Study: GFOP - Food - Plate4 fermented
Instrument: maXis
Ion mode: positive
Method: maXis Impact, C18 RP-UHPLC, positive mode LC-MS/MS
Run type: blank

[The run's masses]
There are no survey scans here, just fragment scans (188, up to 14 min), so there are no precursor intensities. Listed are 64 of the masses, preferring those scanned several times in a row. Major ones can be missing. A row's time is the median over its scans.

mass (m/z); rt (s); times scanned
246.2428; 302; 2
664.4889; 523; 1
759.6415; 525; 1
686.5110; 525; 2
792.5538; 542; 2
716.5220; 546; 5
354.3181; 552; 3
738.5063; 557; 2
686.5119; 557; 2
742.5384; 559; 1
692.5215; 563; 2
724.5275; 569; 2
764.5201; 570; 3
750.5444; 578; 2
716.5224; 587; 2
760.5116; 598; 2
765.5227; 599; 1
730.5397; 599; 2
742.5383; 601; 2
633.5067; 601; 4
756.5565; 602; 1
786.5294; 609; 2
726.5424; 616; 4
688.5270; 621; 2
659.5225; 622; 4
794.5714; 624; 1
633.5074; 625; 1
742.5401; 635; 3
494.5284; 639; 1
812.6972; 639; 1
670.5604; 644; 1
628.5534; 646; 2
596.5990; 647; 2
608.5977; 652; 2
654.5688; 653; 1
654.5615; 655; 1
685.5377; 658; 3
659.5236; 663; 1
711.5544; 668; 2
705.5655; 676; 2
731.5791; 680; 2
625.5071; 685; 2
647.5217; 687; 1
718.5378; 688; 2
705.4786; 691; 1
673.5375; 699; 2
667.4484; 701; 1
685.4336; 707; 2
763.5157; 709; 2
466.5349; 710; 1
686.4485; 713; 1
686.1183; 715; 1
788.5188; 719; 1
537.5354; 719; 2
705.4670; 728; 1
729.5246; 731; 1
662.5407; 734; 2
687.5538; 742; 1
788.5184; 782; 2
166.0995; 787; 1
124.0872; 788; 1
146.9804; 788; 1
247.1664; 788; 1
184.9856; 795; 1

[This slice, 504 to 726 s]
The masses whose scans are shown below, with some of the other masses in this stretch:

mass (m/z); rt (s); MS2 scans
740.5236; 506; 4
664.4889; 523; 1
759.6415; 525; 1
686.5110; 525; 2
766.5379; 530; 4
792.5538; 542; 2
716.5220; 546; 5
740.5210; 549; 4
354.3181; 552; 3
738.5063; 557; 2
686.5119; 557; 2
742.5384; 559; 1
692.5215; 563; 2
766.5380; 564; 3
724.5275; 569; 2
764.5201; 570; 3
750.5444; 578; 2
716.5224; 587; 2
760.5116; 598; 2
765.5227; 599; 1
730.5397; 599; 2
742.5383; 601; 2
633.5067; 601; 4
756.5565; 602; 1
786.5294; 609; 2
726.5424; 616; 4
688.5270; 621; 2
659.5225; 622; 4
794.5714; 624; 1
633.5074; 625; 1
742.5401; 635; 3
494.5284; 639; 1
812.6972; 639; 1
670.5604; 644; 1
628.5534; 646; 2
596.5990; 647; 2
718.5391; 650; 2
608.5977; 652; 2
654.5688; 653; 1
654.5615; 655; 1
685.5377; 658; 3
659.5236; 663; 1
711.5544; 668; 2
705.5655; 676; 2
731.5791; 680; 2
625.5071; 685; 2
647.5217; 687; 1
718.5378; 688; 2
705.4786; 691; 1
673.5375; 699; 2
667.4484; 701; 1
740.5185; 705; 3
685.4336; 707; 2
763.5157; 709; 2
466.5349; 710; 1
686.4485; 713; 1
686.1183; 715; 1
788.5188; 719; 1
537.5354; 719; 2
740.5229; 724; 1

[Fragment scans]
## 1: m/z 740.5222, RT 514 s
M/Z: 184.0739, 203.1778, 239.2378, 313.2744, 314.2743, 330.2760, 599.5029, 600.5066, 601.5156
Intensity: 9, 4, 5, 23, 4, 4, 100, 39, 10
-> Composition C41H75NO8P+; not identified further. Likely class: Glycerophospholipids.
Annotated peaks:
239.2378 C16H31O+
313.2744 C19H37O3+
599.5029 C39H67O4+ (C2H8NO4P lost)
601.5156 C39H69O4+ (C2H6NO4P lost)

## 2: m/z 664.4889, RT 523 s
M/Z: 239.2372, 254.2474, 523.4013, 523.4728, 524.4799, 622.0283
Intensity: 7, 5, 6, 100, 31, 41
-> PE 30:0, C35H70NO8P, [M+H]+; phosphatidylethanolamine by its class-specific fragments. Only the total of carbons and double bonds is known.
Annotated peaks:
239.2372 C16H31O+
254.2474 C16H32NO+
523.4728 C33H63O4+ (C2H8NO4P lost)

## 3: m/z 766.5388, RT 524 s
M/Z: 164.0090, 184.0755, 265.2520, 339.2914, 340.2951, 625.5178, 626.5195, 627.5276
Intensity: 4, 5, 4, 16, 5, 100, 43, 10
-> Composition C43H77NO8P+; not identified further.

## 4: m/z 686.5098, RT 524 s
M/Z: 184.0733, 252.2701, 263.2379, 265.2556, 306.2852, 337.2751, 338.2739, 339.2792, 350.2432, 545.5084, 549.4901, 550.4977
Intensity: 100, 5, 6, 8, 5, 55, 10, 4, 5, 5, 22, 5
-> Lipid: PC O-30:3 (C38H72NO7P, [M+H]+).
Annotated peaks:
252.2701 C17H34N+
263.2379 C18H31O+
337.2751 C21H37O3+
549.4901 C35H65O4+ (C3H8NO3P lost)
550.4977 C31H69NO4P+ (C7H4O3 lost)

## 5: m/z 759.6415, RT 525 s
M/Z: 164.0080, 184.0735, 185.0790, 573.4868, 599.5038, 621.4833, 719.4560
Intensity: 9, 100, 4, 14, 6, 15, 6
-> [M+H]+ of SM 38:1;O2, C43H87N2O6P (rule-based lipid annotation). Sum composition; the individual chains are not resolved.

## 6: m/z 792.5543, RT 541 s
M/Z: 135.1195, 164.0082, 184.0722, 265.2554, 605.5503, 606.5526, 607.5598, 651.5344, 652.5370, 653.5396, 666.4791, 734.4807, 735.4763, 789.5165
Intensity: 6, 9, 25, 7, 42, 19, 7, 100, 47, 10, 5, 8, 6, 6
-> Composition C45H79NO8P+; not identified further. Likely class: Glycerophospholipids.
Annotated peaks:
605.5503 C39H73O4+ (C6H6NO4P lost)
651.5344 C43H71O4+ (C2H8NO4P lost)

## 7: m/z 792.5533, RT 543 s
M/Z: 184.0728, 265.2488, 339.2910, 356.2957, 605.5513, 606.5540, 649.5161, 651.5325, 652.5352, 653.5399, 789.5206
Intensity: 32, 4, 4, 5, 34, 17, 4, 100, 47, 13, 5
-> Composition C45H79NO8P+; not identified further.

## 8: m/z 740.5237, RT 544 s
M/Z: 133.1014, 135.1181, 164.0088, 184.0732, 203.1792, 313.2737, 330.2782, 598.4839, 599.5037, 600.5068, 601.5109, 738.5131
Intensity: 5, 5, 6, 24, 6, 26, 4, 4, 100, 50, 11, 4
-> Composition C41H75NO8P+; not identified further. Likely class: Glycerophospholipids.
Annotated peaks:
133.1014 C10H13+
203.1792 C15H23+
313.2737 C19H37O3+
330.2782 C22H36NO+
599.5037 C39H67O4+ (C2H8NO4P lost)

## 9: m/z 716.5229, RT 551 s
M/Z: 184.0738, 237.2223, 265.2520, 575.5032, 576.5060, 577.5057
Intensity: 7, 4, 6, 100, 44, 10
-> Composition C39H75NO8P+; not identified further. Likely class: Glycerophospholipids.
Annotated peaks:
237.2223 C16H29O+
265.2520 C18H33O+
575.5032 C37H67O4+ (C2H8NO4P lost)

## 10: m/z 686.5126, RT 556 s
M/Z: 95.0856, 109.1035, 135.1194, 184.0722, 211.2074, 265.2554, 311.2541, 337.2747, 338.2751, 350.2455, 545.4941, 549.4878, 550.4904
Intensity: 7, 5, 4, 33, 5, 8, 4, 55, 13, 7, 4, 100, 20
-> Composition C38H73NO7P+; not identified further. Likely class: Glycerophospholipids.
Annotated peaks:
95.0856 C7H11+
337.2747 C21H37O3+
350.2455 C17H37NO4P+
545.4941 C36H65O3+ (C2H8NO4P lost)
549.4878 C35H65O4+ (C3H8NO3P lost)

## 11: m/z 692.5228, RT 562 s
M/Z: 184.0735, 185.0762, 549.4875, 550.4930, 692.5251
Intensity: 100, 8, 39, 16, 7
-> PC 29:0, C37H74NO8P, [M+H]+; phosphatidylcholine by its class-specific fragments.
Annotated peaks:
549.4875 C35H65O4+
692.5251 precursor

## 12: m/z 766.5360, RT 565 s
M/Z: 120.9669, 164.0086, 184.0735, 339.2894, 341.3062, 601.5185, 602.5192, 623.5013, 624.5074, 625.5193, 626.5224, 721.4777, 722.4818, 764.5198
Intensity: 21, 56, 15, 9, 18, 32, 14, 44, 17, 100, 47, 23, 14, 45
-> Composition C43H77NO8P+; not identified further. Likely class: Glycerophospholipids.
Annotated peaks:
339.2894 C21H39O3+
341.3062 C21H41O3+
601.5185 C39H69O4+ (C4H8NO4P lost)
625.5193 C41H69O4+ (C2H8NO4P lost)
721.4777 C41H70O8P+ (C2H7N lost)

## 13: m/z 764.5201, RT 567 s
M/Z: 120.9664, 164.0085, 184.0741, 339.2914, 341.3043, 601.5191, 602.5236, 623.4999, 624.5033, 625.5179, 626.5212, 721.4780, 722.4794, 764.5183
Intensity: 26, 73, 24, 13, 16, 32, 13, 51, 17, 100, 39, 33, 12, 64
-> Composition C41H76NNaO8P+; not identified further. Likely class: Glycerophospholipids.
Annotated peaks:
164.0085 C2H8NNaO4P+
341.3043 C21H41O3+
623.4999 C39H68NaO4+ (C2H8NO4P lost)
721.4780 C39H71NaO8P+ (C2H5N lost)
764.5183 precursor

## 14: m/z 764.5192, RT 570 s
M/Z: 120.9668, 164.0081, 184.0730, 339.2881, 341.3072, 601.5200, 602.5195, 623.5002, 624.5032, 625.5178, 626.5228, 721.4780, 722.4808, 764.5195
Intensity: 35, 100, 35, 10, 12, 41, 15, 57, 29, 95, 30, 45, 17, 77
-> Composition C41H76NNaO8P+; not identified further. Likely class: Glycerophospholipids.
Annotated peaks:
164.0081 C2H8NNaO4P+
623.5002 C39H68NaO4+ (C2H8NO4P lost)
721.4780 C39H71NaO8P+ (C2H5N lost)
764.5195 precursor

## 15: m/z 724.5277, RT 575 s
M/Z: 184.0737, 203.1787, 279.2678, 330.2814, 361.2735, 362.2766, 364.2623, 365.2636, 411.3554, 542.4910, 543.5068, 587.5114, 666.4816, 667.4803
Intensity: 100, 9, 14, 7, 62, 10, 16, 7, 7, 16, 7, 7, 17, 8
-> Composition C41H75NO7P+; not identified further. Likely class: Glycerophospholipids.
Annotated peaks:
203.1787 C15H23+
279.2678 C19H35O+
361.2735 C23H37O3+

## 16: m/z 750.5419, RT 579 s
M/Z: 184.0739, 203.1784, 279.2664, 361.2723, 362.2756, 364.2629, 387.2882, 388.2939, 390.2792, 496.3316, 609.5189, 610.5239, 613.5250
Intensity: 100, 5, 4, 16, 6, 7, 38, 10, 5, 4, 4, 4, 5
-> Composition C43H77NO7P+; not identified further. Likely class: Glycerophospholipids.
Annotated peaks:
203.1784 C15H23+
361.2723 C23H37O3+
387.2882 C25H39O3+
390.2792 C27H36NO+

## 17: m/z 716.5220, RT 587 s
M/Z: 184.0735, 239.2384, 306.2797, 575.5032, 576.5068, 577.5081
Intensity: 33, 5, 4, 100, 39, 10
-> Composition C39H75NO8P+; not identified further. Likely class: Glycerophospholipids.
Annotated peaks:
239.2384 C16H31O+
306.2797 C20H36NO+
575.5032 C37H67O4+ (C2H8NO4P lost)

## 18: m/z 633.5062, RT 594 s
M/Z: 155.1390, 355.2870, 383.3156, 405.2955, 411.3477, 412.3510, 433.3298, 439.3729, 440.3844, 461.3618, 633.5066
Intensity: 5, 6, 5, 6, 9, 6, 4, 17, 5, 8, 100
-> Composition C37H70NaO6+; not identified further. Likely class: Glycerolipids.
Annotated peaks:
383.3156 C23H43O4+
405.2955 C23H42NaO4+
411.3477 C25H47O4+
433.3298 C25H46NaO4+
461.3618 C27H50NaO4+ (C10H20O2 lost)
633.5066 precursor

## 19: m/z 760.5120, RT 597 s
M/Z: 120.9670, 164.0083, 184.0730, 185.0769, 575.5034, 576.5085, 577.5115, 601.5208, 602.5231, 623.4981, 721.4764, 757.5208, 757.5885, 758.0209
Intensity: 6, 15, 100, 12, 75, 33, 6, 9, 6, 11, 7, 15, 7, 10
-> Level 3: PS 34:2 | C40H74NO10P | [M+H]+.
Annotated peaks:
575.5034 C37H67O4+ (C3H8NO6P lost)
601.5208 C39H69O4+ (CH6NO6P lost)
623.4981 C34H72O7P+ (C6H3NO3 lost)

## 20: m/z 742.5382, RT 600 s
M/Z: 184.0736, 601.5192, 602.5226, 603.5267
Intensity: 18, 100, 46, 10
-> Composition C41H77NO8P+; not identified further. Likely class: Glycerophospholipids.
Annotated peaks:
601.5192 C39H69O4+ (C2H8NO4P lost)

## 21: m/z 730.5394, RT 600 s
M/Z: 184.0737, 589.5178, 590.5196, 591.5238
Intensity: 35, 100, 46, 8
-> Composition C40H77NO8P+; not identified further. Likely class: Glycerophospholipids.
Annotated peaks:
589.5178 C38H69O4+ (C2H8NO4P lost)

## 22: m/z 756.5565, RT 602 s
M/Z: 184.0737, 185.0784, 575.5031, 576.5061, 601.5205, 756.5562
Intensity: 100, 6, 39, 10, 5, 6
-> [M+H]+ of PC 34:3, C42H78NO8P (rule-based lipid annotation).
Annotated peaks:
575.5031 C37H67O4+ (C5H12NO4P lost)
601.5205 C39H69O4+ (C3H10NO4P lost)
756.5562 precursor

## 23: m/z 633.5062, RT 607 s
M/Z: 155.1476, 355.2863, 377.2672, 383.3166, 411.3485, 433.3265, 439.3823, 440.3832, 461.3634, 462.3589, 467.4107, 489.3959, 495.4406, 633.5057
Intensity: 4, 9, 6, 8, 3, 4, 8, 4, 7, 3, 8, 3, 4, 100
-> C37H70NaO6+; most likely C37H70O6 as [M+Na]+. No structure assigned. Likely class: Glycerolipids. A better scan would help confirm this.
Annotated peaks:
355.2863 C21H39O4+
377.2672 C21H38NaO4+
383.3166 C23H43O4+
411.3485 C25H47O4+
433.3265 C25H46NaO4+
467.4107 C29H55O4+ (C8H15NaO2 lost)
633.5057 precursor

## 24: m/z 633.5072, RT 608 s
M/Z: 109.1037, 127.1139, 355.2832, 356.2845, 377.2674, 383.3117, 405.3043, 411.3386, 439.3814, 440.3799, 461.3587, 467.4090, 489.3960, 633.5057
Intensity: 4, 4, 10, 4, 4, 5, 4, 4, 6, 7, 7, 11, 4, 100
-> Composition C37H70NaO6+; not identified further. A better scan would help confirm this.

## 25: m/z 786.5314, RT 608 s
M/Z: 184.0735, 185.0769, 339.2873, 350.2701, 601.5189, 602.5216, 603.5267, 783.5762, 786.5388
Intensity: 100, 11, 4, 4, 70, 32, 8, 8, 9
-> Level 3: PS 36:3 | C42H76NO10P | [M+H]+.
Annotated peaks:
350.2701 C21H36NO3+
601.5189 C39H69O4+ (C3H8NO6P lost)

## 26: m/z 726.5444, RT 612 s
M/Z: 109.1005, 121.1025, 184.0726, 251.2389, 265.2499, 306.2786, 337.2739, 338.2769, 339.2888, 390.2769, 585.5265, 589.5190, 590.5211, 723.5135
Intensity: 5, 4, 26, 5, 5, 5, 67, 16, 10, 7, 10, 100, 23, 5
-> Composition C41H77NO7P+; not identified further. Likely class: Glycerophospholipids.
Annotated peaks:
109.1005 C8H13+
306.2786 C20H36NO+
337.2739 C21H37O3+
339.2888 C21H39O3+
585.5265 C39H69O3+ (C2H8NO4P lost)
589.5190 C38H69O4+ (C3H8NO3P lost)

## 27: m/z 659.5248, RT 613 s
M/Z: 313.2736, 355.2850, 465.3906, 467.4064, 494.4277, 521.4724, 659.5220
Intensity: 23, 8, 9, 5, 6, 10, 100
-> Tentative composition C41H71O6+.
Annotated peaks:
313.2736 C19H37O3+
355.2850 C21H39O4+
521.4724 C37H61O+ (C4H10O5 lost)
659.5220 precursor

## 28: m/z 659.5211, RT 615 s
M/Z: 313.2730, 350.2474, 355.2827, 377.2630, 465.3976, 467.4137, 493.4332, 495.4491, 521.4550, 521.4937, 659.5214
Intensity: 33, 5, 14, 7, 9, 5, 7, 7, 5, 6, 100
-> Tentative composition C41H71O6+.
Annotated peaks:
313.2730 C19H37O3+
355.2827 C21H39O4+
521.4550 C33H61O4+ (C8H10O2 lost)
521.4937 C34H65O3+ (C7H6O3 lost)
659.5214 precursor

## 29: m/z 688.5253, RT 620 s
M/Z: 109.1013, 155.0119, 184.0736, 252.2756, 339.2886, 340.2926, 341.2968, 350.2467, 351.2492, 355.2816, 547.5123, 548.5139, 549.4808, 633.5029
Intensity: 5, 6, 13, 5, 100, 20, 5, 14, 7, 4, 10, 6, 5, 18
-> Composition C38H75NO7P+; not identified further. Likely class: Glycerophospholipids.
Annotated peaks:
109.1013 C8H13+
339.2886 C21H39O3+
548.5139 C32H71NO3P+ (C6H4O4 lost)

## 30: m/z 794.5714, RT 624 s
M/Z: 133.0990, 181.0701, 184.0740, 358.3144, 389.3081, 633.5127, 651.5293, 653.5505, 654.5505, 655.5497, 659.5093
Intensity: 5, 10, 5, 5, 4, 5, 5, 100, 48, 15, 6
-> phosphatidylethanolamine; PE 40:5; C45H80NO8P; [M+H]+.
Annotated peaks:
653.5505 C43H73O4+ (C2H8NO4P lost)

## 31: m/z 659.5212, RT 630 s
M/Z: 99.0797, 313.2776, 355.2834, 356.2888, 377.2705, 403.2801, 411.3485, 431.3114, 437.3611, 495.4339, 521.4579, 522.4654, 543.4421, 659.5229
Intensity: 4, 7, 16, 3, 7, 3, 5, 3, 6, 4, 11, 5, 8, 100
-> C39H72NaO6+; most likely C39H72O6 as [M+Na]+. No structure assigned. Likely class: Glycerolipids. A better scan would help confirm this.
Annotated peaks:
99.0797 C6H11O+
377.2705 C23H37O4+
403.2801 C23H40NaO4+
411.3485 C25H47O4+
431.3114 C25H44NaO4+
521.4579 C33H61O4+ (C6H11NaO2 lost)
659.5229 precursor

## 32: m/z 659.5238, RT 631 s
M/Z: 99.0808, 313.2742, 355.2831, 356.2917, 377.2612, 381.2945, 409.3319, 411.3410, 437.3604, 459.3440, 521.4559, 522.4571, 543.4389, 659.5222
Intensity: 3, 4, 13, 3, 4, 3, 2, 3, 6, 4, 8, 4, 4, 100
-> C39H72NaO6+; most likely C39H72O6 as [M+Na]+. No structure assigned. Likely class: Glycerolipids.
Annotated peaks:
99.0808 C6H11O+
313.2742 C19H37O3+
409.3319 C25H45O4+
459.3440 C27H48NaO4+
543.4389 C33H60NaO4+ (C6H12O2 lost)
659.5222 precursor

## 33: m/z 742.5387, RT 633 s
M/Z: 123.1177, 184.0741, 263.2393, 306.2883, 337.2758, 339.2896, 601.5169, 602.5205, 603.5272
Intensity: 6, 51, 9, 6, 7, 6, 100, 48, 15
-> Composition C41H77NO8P+; not identified further. Likely class: Glycerophospholipids.
Annotated peaks:
123.1177 C9H15+
339.2896 C21H39O3+
601.5169 C39H69O4+ (C2H8NO4P lost)

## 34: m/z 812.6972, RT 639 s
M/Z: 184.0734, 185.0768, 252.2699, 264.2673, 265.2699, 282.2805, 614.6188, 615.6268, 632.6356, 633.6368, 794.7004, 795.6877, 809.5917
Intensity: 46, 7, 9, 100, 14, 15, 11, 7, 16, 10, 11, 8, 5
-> The fragments point to hexosylceramide: HexCer 18:1;O2/24:0, C48H93NO8, [M+H]+.
Annotated peaks:
252.2699 C17H34N+
264.2673 C18H34N+
282.2805 C18H36NO+
632.6356 C42H82NO2+ (C6H12O6 lost)
633.6368 C46H81+

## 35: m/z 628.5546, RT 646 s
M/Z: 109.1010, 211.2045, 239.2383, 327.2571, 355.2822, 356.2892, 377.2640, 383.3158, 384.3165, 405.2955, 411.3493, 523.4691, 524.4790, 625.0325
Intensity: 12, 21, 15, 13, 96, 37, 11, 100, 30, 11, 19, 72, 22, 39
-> C37H74NO6+; most likely C37H70O6 as [M+NH4]+. No structure assigned. Likely class: Glycerolipids.
Annotated peaks:
109.1010 C8H13+
211.2045 C14H27O+
239.2383 C16H31O+
327.2571 C22H33NO+•
383.3158 C23H43O4+
411.3493 C25H47O4+
523.4691 C33H63O4+ (C4H11NO2 lost)

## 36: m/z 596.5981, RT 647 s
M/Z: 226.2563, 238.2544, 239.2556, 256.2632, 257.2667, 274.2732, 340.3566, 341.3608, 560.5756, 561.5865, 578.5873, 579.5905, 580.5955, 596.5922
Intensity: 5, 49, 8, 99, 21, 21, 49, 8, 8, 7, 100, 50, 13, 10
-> A weak lead: Cer 38:0;O2, C38H77NO3, [M+H]+.
Annotated peaks:
238.2544 C16H32N+
256.2632 C16H34NO+
274.2732 C16H36NO2+
340.3566 C22H46NO+
560.5756 C38H74NO+ (2 H2O lost)
578.5873 C38H76NO2+ (H2O lost)
596.5922 precursor

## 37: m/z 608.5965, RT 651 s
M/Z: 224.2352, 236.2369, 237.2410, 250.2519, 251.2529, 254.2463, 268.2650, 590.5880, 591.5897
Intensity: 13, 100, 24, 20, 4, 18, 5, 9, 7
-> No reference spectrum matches. Candidate ion formulas, none certain: C39H78NO3+, score 0.92. Top candidate: [M+H]+ of C39H77NO3. Under C39H78NO3+: peaks explained: 590.5880 C39H76NO2+, 268.2650 C17H34NO+, 250.2519 C17H32N+, 236.2369 C16H30N+.

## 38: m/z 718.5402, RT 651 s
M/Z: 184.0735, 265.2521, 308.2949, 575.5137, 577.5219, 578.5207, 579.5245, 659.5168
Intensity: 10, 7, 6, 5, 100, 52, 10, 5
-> Composition C39H77NO8P+; not identified further. Likely class: Glycerophospholipids.
Annotated peaks:
265.2521 C18H33O+
308.2949 C20H38NO+
575.5137 C34H72O4P+ (C5H5NO4 lost)
577.5219 C37H69O4+ (C2H8NO4P lost)

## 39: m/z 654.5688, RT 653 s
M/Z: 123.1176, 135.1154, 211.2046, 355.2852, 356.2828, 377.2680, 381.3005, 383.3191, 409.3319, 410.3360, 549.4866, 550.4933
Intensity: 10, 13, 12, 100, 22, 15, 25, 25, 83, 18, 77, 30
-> C39H76NO6+; most likely C39H72O6 as [M+NH4]+. No structure assigned. Likely class: Glycerolipids.
Annotated peaks:
123.1176 C9H15+
211.2046 C14H27O+
355.2852 C21H39O4+
381.3005 C23H41O4+
409.3319 C25H45O4+
549.4866 C35H65O4+ (C4H11NO2 lost)

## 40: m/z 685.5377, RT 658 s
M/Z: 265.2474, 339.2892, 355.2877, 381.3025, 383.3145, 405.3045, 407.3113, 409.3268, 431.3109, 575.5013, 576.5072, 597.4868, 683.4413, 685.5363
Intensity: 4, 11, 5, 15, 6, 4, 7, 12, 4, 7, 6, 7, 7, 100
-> Tentative composition C41H74NaO6+. Likely class: Glycerolipids.
Annotated peaks:
339.2892 C21H39O3+
407.3113 C23H44NaO4+
409.3268 C23H46NaO4+
431.3109 C25H44NaO4+
685.5363 precursor

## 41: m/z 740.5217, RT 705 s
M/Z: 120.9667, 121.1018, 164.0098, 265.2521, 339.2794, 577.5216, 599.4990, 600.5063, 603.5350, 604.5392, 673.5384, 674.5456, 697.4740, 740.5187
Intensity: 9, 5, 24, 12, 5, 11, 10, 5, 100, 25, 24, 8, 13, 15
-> Tentative composition C41H75NO8P+. The call may need more than this one scan.
Annotated peaks:
121.1018 C9H13+
164.0098 C4H7NO4P+
265.2521 C18H33O+
603.5350 C39H71O4+ (C2H4NO4P lost)
740.5187 precursor

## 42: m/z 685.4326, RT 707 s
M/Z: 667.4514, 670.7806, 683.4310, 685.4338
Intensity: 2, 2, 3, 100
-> Tentative composition C42H63NaO4P+. This ion alone may not settle the call.

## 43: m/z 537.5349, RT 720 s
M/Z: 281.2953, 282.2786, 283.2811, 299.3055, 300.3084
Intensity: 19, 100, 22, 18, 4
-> Tentatively N-[2-(hexadecanoylamino)ethyl]hexadecanamide, CCCCCCCCCCCCCCCC(=O)NCCNC(=O)CCCCCCCCCCCCCCC or a related isomer (C34H68N2O2, [M+H]+). Likely class: Fatty Acyls.
Annotated peaks:
281.2953 C18H37N2+
282.2786 C18H36NO+
299.3055 C18H39N2O+

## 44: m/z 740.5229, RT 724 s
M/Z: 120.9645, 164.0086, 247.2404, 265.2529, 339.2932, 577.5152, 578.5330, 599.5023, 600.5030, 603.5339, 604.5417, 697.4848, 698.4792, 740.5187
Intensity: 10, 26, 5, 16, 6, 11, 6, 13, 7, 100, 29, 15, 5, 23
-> Tentative composition C41H75NO8P+. The call may need more than this one scan.
Annotated peaks:
265.2529 C18H33O+
578.5330 C40H68NO+
599.5023 C39H67O4+ (C2H8NO4P lost)
603.5339 C39H71O4+ (C2H4NO4P lost)
698.4792 C38H69NO8P+ (C3H6 lost)
740.5187 precursor

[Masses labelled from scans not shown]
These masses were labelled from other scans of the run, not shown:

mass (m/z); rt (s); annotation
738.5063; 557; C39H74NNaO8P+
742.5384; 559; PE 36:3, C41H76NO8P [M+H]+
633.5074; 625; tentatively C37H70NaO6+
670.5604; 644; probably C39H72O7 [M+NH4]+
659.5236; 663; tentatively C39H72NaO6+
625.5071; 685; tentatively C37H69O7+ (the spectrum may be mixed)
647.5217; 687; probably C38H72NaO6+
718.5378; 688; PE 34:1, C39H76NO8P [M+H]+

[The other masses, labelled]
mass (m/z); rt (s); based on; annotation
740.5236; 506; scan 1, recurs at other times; C41H75NO8P+ (perhaps background, or a peak's tail)
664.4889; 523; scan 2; PE 30:0, C35H70NO8P [M+H]+
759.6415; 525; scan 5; SM 38:1;O2, C43H87N2O6P [M+H]+
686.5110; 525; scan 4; PC O-30:3, C38H72NO7P [M+H]+
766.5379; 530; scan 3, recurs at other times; probably C43H77NO8P+ (perhaps background, or a peak's tail)
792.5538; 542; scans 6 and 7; C45H79NO8P+
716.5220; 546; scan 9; C39H75NO8P+
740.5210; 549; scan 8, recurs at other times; C41H75NO8P+ (perhaps background, or a peak's tail)
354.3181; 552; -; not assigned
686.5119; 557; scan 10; C38H73NO7P+
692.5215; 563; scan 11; PC 29:0, C37H74NO8P [M+H]+
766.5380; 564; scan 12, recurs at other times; C43H77NO8P+ (perhaps background, or a peak's tail)
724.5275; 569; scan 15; C41H75NO7P+
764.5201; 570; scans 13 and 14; C41H76NNaO8P+
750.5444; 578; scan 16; C43H77NO7P+
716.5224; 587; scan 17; C39H75NO8P+
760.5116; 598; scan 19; PS 34:2, C40H74NO10P [M+H]+
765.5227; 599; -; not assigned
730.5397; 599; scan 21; C40H77NO8P+
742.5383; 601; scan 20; C41H77NO8P+
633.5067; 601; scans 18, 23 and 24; probably C37H70O6 [M+Na]+
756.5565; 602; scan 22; PC 34:3, C42H78NO8P [M+H]+
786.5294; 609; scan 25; PS 36:3, C42H76NO10P [M+H]+
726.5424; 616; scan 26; C41H77NO7P+
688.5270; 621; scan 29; C38H75NO7P+
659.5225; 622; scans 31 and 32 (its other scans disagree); probably C39H72O6 [M+Na]+
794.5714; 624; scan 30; PE 40:5, C45H80NO8P [M+H]+
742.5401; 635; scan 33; C41H77NO8P+
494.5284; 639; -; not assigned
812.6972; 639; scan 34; HexCer 18:1;O2/24:0, C48H93NO8 [M+H]+
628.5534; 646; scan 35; probably C37H70O6 [M+NH4]+
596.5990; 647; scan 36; tentatively Cer 38:0;O2, C38H77NO3 [M+H]+
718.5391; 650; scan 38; C39H77NO8P+
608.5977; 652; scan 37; not assigned
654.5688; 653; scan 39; probably C39H72O6 [M+NH4]+
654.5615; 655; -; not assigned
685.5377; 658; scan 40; tentatively C41H74NaO6+
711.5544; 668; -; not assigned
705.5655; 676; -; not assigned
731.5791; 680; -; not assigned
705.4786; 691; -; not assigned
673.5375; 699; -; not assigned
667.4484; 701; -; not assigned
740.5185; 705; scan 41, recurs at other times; tentatively C41H75NO8P+ (perhaps background, or a peak's tail)
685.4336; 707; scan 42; tentatively C42H63NaO4P+
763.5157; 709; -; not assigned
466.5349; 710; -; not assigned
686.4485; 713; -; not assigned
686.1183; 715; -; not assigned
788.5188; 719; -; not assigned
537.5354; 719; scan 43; tentatively N-[2-(hexadecanoylamino)ethyl]hexadecanamide or an isomer, C34H68N2O2 [M+H]+, usually a lab contaminant
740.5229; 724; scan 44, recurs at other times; tentatively C41H75NO8P+ (perhaps background, or a peak's tail)